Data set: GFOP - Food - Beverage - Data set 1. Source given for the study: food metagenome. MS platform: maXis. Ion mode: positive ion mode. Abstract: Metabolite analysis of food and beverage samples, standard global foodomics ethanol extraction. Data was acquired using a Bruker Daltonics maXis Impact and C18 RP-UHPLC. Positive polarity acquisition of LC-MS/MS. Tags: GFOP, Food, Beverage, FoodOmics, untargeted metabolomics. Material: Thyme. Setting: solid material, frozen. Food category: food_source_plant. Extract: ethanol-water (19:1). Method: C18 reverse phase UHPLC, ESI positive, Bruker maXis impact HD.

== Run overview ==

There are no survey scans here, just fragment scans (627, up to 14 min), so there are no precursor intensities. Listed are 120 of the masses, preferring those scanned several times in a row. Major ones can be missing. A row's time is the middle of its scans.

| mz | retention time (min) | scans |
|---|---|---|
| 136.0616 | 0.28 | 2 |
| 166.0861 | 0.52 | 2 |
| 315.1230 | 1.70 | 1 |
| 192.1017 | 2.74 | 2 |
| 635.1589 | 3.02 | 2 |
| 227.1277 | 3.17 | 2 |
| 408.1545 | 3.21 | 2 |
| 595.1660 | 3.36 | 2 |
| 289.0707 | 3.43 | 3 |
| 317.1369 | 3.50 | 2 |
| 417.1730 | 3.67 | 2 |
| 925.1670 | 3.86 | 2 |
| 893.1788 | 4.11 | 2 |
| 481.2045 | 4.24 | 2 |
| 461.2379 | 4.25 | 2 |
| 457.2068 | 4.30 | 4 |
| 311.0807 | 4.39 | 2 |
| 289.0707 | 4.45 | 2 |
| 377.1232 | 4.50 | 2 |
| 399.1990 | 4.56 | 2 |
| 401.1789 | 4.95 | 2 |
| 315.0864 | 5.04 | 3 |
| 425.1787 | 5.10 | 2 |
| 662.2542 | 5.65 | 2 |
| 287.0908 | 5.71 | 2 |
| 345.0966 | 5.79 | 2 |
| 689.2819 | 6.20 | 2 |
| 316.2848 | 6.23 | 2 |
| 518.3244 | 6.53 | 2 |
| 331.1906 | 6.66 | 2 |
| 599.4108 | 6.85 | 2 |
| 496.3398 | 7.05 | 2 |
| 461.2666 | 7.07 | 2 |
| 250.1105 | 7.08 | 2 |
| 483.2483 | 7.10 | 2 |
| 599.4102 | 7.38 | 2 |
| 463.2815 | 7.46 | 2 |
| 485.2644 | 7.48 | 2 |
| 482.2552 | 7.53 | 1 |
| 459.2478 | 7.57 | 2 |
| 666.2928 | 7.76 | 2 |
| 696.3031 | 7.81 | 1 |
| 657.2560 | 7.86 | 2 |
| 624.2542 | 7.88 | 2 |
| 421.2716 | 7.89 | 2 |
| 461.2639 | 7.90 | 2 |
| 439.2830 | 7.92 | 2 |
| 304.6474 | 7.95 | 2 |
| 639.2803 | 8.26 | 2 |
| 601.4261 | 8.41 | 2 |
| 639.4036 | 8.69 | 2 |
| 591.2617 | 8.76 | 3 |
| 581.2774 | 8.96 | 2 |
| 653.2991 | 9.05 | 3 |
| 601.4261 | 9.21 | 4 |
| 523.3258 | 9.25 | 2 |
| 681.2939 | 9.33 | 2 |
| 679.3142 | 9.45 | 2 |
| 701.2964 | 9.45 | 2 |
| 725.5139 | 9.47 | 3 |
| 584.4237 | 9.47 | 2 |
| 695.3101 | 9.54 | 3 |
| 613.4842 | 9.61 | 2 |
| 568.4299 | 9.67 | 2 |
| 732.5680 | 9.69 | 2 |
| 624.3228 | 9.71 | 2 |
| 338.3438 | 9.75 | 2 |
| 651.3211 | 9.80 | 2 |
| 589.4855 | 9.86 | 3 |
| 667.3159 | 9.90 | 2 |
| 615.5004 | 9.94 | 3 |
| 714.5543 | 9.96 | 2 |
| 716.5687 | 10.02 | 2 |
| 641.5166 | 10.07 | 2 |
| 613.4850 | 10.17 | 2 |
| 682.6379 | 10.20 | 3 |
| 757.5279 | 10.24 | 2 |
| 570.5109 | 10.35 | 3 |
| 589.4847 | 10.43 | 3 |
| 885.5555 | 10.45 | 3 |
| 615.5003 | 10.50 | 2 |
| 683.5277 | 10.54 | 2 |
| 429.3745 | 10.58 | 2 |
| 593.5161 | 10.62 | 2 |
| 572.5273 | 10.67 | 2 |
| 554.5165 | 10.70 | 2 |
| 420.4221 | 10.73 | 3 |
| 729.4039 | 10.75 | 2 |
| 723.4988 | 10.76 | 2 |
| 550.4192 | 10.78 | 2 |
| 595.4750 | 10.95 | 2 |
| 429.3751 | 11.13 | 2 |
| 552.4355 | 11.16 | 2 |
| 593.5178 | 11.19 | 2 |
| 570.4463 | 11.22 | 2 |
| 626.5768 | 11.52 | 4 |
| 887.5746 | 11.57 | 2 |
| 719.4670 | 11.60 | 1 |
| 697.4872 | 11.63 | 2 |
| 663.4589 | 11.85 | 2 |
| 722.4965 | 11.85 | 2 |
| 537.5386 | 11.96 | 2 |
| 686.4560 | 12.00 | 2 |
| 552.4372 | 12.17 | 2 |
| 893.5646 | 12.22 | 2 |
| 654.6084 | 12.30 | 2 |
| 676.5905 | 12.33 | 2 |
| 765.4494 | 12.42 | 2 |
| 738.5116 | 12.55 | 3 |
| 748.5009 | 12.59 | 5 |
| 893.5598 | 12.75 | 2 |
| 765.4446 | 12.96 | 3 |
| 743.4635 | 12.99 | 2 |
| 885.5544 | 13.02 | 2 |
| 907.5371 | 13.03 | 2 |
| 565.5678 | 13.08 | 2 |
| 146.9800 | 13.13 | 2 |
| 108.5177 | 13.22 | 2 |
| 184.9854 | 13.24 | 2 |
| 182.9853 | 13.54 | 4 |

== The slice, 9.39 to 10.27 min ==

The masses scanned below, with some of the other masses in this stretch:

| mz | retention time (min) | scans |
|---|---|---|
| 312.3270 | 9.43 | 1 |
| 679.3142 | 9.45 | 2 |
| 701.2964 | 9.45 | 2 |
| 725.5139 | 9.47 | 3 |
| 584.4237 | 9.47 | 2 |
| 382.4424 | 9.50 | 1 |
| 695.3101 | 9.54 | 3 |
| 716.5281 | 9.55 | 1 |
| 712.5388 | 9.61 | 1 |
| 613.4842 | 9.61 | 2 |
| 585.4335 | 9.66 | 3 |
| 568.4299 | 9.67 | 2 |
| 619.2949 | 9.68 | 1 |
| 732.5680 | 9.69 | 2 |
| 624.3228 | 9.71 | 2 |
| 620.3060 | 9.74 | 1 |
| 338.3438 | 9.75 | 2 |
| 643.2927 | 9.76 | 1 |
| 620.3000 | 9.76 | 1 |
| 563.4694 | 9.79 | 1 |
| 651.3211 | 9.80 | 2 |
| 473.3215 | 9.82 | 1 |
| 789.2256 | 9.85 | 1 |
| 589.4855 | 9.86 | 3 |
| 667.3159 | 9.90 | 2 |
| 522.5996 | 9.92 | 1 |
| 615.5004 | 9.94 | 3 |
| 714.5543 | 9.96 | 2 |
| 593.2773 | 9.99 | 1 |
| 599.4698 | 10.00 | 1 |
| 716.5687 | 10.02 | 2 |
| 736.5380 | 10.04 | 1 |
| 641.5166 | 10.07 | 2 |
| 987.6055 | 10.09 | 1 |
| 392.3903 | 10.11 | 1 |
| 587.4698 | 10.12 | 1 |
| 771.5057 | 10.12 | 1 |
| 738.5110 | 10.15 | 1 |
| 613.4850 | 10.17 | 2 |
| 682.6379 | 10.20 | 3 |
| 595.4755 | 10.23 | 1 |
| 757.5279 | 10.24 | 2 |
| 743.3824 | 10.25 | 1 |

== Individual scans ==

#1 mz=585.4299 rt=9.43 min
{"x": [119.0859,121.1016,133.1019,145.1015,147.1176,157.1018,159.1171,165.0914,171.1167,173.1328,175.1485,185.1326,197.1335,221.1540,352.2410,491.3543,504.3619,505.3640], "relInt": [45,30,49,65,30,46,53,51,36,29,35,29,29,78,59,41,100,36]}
Ion formula probably C40H57O3+.
Structure candidates for C40H56O3 [M+H]+, most likely first:
  Antheraxanthin, CC(C=CC=C(C)C=CC1=C(C)CC(O)CC1(C)C)=CC=CC=C(C)C=CC=C(C)C=CC12OC1(C)CC(O)CC2(C)C: 0.14
  capsanthin, CC(C=CC=C(C)C=CC(=O)C1(C)CC(O)CC1(C)C)=CC=CC=C(C)C=CC=C(C)C=CC1=C(C)CC(O)CC1(C)C: 0.08
  Flavoxanthin, CC(C=CC=C(C)C=CC1C(C)=CC(O)CC1(C)C)=CC=CC=C(C)C=CC=C(C)C1C=C2C(C)(C)CC(O)CC2(C)O1: 0.04
  something else: 0.74

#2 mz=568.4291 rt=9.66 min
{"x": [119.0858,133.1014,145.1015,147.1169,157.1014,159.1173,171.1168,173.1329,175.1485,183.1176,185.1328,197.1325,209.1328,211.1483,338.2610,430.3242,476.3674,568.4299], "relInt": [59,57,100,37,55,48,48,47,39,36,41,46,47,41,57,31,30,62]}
By mass alone: 159.1173 C12H15+, 157.1014 C12H13+, 145.1015 C11H13+, 133.1014 C10H13+, 119.0858 C9H11+.

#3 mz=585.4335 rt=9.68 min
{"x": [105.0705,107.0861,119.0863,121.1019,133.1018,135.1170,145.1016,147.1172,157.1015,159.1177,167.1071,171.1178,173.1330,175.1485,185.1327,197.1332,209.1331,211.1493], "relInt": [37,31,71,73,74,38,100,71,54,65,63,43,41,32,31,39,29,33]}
Antheraxanthin, C40H56O3, [M+H]+, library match (level 2). SMILES CC(C=CC=C(C)C=CC1=C(C)CC(O)CC1(C)C)=CC=CC=C(C)C=CC=C(C)C=CC12OC1(C)CC(O)CC2(C)C

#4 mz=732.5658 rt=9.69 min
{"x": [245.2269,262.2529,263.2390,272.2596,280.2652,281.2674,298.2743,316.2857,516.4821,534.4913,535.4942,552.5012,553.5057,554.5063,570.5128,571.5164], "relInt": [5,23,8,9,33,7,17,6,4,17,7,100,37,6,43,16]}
Ion C40H78NO10+, likely [M+H]+ of C40H77NO10; structure open.

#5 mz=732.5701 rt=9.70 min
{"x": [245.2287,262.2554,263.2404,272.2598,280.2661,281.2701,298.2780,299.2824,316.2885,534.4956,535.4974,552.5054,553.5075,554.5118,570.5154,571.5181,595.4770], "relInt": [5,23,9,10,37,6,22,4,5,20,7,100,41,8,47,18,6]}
Precursor loses C6H10O5 to 570.5154, C6H12O6 to 552.5054.

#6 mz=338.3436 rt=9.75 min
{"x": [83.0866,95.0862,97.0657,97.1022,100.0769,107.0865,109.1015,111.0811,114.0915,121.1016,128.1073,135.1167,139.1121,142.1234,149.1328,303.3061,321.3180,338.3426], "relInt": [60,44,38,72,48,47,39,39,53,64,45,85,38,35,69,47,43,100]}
Precursor loses NH3 to 321.3180, H2O + NH3 to 303.3061. Tentatively the lipid FA 22:1 amide (C22H43NO, [M+H]+).

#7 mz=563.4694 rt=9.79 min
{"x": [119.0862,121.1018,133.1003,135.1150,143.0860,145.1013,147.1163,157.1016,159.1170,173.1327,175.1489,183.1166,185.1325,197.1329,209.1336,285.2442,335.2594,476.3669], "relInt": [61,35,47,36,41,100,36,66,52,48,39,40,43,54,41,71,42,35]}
By mass alone: 173.1327 C13H17+, 159.1170 C12H15+, 157.1016 C12H13+, 145.1013 C11H13+, 119.0862 C9H11+.

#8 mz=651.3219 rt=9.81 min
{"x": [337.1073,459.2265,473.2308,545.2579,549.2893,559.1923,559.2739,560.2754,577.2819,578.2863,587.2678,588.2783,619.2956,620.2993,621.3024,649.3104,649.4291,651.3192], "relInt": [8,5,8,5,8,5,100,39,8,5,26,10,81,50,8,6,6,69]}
Ion C38H43N4O6+, likely [M+H]+ of C38H42N4O6; structure open.

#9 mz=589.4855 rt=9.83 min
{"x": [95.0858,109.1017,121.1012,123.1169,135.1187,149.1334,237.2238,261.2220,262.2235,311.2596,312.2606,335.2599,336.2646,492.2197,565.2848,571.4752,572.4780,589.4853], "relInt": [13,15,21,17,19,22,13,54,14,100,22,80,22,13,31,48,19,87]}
Ion C37H65O5+, likely [M+H]+ of C37H64O5; structure open. Class: Glycerolipids.

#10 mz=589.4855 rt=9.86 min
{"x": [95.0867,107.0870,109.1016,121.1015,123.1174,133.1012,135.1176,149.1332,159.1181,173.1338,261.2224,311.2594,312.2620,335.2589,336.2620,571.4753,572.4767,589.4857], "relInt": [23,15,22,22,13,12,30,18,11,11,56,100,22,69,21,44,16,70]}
Ion C37H65O5+, likely [M+H]+ of C37H64O5; structure open.

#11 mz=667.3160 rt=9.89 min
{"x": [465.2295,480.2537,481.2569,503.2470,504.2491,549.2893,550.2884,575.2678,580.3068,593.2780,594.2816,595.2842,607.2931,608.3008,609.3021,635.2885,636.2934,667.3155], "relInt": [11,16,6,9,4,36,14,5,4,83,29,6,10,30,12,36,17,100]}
Precursor loses CH4O to 635.2885, C2H4O2 to 607.2931. Ion C38H43N4O7+, likely [M+H]+ of C38H42N4O7; structure open. Class: Tetrapyrroles and derivatives.
Structure candidates for C38H42N4O7 [M+H]+, most likely first:
  COC(=O)CCC1=C(C)c2cc3[nH]c(cc4nc(cc5[nH]c(cc1n2)c(C)c5CCC(=O)OC)C(CCC(=O)OC)=C4C)c(C)c3C(C)=O: 0.23
  C=Cc1c2[nH]c(c1C)C=C1N=C(C(=C(O)C(=O)OC)C3=NC(=CC4=NC(=C2)C(C)=C4CC)C(C)=C3C(=O)OC)C(CCC(=O)OCC)C1C: 0.05
  CCC1=C(C)C2=NC1=CC1=C(C)C3=C(O)C(C)(C(=O)OC)C(=C4NC(=CC5=NC(=C2)C(CC(=O)OC)=C5C)C(C)C4CCC(=O)OC)C3=N1: 0.04
  something else: 0.68

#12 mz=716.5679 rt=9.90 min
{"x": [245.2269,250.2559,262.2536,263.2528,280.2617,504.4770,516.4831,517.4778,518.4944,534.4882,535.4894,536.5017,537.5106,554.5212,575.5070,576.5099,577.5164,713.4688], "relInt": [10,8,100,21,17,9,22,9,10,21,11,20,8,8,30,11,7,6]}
Ion C40H78NO9+, likely [M+H]+ of C40H77NO9; structure open.

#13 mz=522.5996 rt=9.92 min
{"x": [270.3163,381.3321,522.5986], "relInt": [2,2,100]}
Composition C36H76N+; not identified further. A better scan would help confirm this.

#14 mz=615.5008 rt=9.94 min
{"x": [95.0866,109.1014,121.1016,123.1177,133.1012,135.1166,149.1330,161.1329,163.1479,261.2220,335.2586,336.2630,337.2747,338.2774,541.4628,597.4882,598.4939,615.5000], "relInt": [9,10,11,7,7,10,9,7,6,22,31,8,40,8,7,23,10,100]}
Ion formula probably C39H67O5+.

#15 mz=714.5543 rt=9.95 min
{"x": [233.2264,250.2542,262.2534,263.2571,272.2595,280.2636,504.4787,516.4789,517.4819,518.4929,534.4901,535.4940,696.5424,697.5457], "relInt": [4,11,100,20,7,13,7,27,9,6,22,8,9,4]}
Precursor loses C6H12O6 to 534.4901. Tentatively the lipid HexCer 34:2;O3 (C40H75NO9, [M+H]+).

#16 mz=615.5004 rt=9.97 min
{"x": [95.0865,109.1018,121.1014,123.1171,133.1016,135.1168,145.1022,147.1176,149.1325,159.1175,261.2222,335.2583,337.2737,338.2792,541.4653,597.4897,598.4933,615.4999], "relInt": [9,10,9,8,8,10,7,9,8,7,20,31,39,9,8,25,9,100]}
Ion formula probably C39H67O5+.

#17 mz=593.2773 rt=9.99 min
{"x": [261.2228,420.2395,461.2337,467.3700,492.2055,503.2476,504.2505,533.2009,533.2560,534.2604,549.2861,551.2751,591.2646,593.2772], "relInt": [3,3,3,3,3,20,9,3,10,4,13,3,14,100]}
Precursor loses CO2 to 549.2861, C2H4O2 to 533.2560, C5H8O4 to 461.2337.

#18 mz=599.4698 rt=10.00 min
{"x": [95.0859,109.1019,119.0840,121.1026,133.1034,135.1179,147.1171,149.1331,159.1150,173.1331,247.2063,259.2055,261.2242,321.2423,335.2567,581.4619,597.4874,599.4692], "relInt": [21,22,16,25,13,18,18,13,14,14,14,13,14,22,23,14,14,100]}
Composition C38H63O5+; not identified further.

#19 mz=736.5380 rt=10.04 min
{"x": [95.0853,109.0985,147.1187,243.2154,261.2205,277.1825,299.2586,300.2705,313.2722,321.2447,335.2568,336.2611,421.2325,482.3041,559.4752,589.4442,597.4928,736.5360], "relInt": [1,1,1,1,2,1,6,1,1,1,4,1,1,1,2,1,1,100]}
Comes out with scan 15, and the two masses fit one molecule, C40H75NO9, as [M+H]+ there and [M+Na]+ here. Going by this scan only: By mass alone: 95.0853 C7H11+.

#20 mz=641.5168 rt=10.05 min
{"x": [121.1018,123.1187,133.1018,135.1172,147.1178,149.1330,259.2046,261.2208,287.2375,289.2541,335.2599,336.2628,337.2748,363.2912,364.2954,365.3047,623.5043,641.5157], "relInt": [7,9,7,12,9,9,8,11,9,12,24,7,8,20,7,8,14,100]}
Ion C41H69O5+, likely [M+H]+ of C41H68O5; structure open.

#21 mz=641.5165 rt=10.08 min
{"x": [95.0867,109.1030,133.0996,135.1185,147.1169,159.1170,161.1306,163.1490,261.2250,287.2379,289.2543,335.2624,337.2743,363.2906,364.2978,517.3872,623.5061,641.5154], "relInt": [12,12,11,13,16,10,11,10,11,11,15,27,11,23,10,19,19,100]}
Precursor loses H2O to 623.5061. Composition C41H69O5+; not identified further.

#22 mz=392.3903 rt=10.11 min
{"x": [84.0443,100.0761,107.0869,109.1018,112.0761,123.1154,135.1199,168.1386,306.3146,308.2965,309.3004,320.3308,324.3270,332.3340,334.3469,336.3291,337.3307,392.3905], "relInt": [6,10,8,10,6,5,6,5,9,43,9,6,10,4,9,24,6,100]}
Precursor loses C4H8 to 336.3291, C5H8 to 324.3270. By mass alone: 168.1386 C10H18NO+, 112.0761 C6H10NO+, 109.1018 C8H13+, 100.0761 C5H10NO+, 84.0443 C4H6NO+.

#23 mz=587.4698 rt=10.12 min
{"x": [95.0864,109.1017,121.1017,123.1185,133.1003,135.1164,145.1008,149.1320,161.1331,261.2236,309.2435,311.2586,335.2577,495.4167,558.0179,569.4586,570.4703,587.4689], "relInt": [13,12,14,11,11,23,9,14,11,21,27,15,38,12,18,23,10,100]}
Precursor loses H2O to 569.4586. Ion formula probably C37H63O5+.

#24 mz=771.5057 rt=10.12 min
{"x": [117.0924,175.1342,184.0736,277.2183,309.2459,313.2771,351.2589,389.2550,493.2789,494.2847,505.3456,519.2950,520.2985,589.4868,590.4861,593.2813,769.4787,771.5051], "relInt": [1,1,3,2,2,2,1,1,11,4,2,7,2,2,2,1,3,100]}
Ion formula probably C40H75NaO10P+. What was isolated is the M+2 isotope of that ion.

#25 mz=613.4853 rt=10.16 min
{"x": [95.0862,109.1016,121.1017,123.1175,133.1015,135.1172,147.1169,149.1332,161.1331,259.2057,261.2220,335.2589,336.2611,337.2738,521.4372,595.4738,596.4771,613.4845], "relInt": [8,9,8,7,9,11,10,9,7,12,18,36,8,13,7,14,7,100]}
Ion C39H65O5+, likely [M+H]+ of C39H64O5; structure open.

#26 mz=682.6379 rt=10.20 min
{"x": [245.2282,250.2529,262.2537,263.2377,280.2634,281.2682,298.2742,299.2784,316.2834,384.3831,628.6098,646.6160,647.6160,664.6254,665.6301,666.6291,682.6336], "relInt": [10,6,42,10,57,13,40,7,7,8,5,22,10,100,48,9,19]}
Ion C42H84NO5+, likely [M+H]+ of C42H83NO5; structure open.

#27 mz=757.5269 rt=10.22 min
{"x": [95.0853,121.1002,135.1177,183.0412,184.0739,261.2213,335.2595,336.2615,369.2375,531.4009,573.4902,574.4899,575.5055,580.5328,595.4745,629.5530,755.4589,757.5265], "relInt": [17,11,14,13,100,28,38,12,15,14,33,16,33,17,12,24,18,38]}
Precursor loses C6H10O5 to 595.4745. By mass alone: 135.1177 C10H15+, 95.0853 C7H11+. Formula candidates: C44H74N2O6P+, score 0.15.

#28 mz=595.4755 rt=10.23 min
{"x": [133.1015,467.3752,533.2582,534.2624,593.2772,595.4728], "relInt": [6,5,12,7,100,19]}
Ion formula probably C39H63O4+. Some main peaks are unassigned, so the spectrum may be mixed.

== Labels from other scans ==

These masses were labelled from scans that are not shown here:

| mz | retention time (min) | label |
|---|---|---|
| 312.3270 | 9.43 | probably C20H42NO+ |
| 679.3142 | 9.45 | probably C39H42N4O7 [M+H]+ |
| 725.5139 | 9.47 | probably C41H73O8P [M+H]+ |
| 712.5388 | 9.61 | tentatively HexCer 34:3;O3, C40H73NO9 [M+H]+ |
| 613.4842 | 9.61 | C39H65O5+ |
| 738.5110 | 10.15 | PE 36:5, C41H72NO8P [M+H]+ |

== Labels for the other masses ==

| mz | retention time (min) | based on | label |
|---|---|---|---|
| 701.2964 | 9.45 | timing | probably [M+Na]+ of the molecule that gives 679.3142 (C39H42N4O7) |
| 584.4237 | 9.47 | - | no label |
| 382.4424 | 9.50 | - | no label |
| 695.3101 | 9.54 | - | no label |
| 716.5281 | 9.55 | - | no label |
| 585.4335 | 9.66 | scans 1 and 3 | putatively Antheraxanthin, C40H56O3 [M+H]+ |
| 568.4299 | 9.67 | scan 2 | no label |
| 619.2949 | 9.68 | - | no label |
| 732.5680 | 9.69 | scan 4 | probably C40H77NO10 [M+H]+ |
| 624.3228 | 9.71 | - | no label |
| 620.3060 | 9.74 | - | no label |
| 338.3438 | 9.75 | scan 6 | tentatively FA 22:1 amide, C22H43NO [M+H]+, usually a lab contaminant |
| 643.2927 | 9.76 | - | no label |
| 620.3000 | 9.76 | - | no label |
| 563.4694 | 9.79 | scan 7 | no label |
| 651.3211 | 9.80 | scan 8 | probably C38H42N4O6 [M+H]+ |
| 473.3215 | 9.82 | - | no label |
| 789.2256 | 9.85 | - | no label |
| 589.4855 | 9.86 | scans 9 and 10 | probably C37H64O5 [M+H]+ |
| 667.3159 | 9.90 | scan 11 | probably C38H42N4O7 [M+H]+ |
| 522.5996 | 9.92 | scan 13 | probably C36H76N+ |
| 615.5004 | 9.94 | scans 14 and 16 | tentatively C39H67O5+ |
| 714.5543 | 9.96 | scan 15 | tentatively HexCer 34:2;O3, C40H75NO9 [M+H]+ |
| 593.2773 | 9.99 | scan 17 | no label |
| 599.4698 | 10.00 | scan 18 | probably C38H63O5+ |
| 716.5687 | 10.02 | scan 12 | probably C40H77NO9 [M+H]+ |
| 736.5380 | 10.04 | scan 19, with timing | probably [M+Na]+ of the molecule that gives 714.5543 (tentatively HexCer 34:2;O3) |
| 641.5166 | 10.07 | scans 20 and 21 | probably C41H68O5 [M+H]+ |
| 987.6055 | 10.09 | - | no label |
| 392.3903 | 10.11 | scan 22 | no label |
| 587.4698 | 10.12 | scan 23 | tentatively C37H63O5+ |
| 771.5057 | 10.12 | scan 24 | perhaps an isotope peak of C40H75NaO10P+ |
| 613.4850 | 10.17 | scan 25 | probably C39H64O5 [M+H]+ |
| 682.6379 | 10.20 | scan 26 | probably C42H83NO5 [M+H]+ |
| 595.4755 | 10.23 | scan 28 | tentatively C39H63O4+ (the spectrum may be mixed) |
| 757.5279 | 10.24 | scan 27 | no label |
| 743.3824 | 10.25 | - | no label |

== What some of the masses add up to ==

- At 9.45 min, 2 masses probably come from one molecule, C39H42N4O7: 679.3142 [M+H]+ and 701.2964 [M+Na]+.
- At 9.96 min, 2 masses probably come from one molecule, tentatively HexCer 34:2;O3 (C40H75NO9): 714.5543 [M+H]+ and 736.5380 [M+Na]+.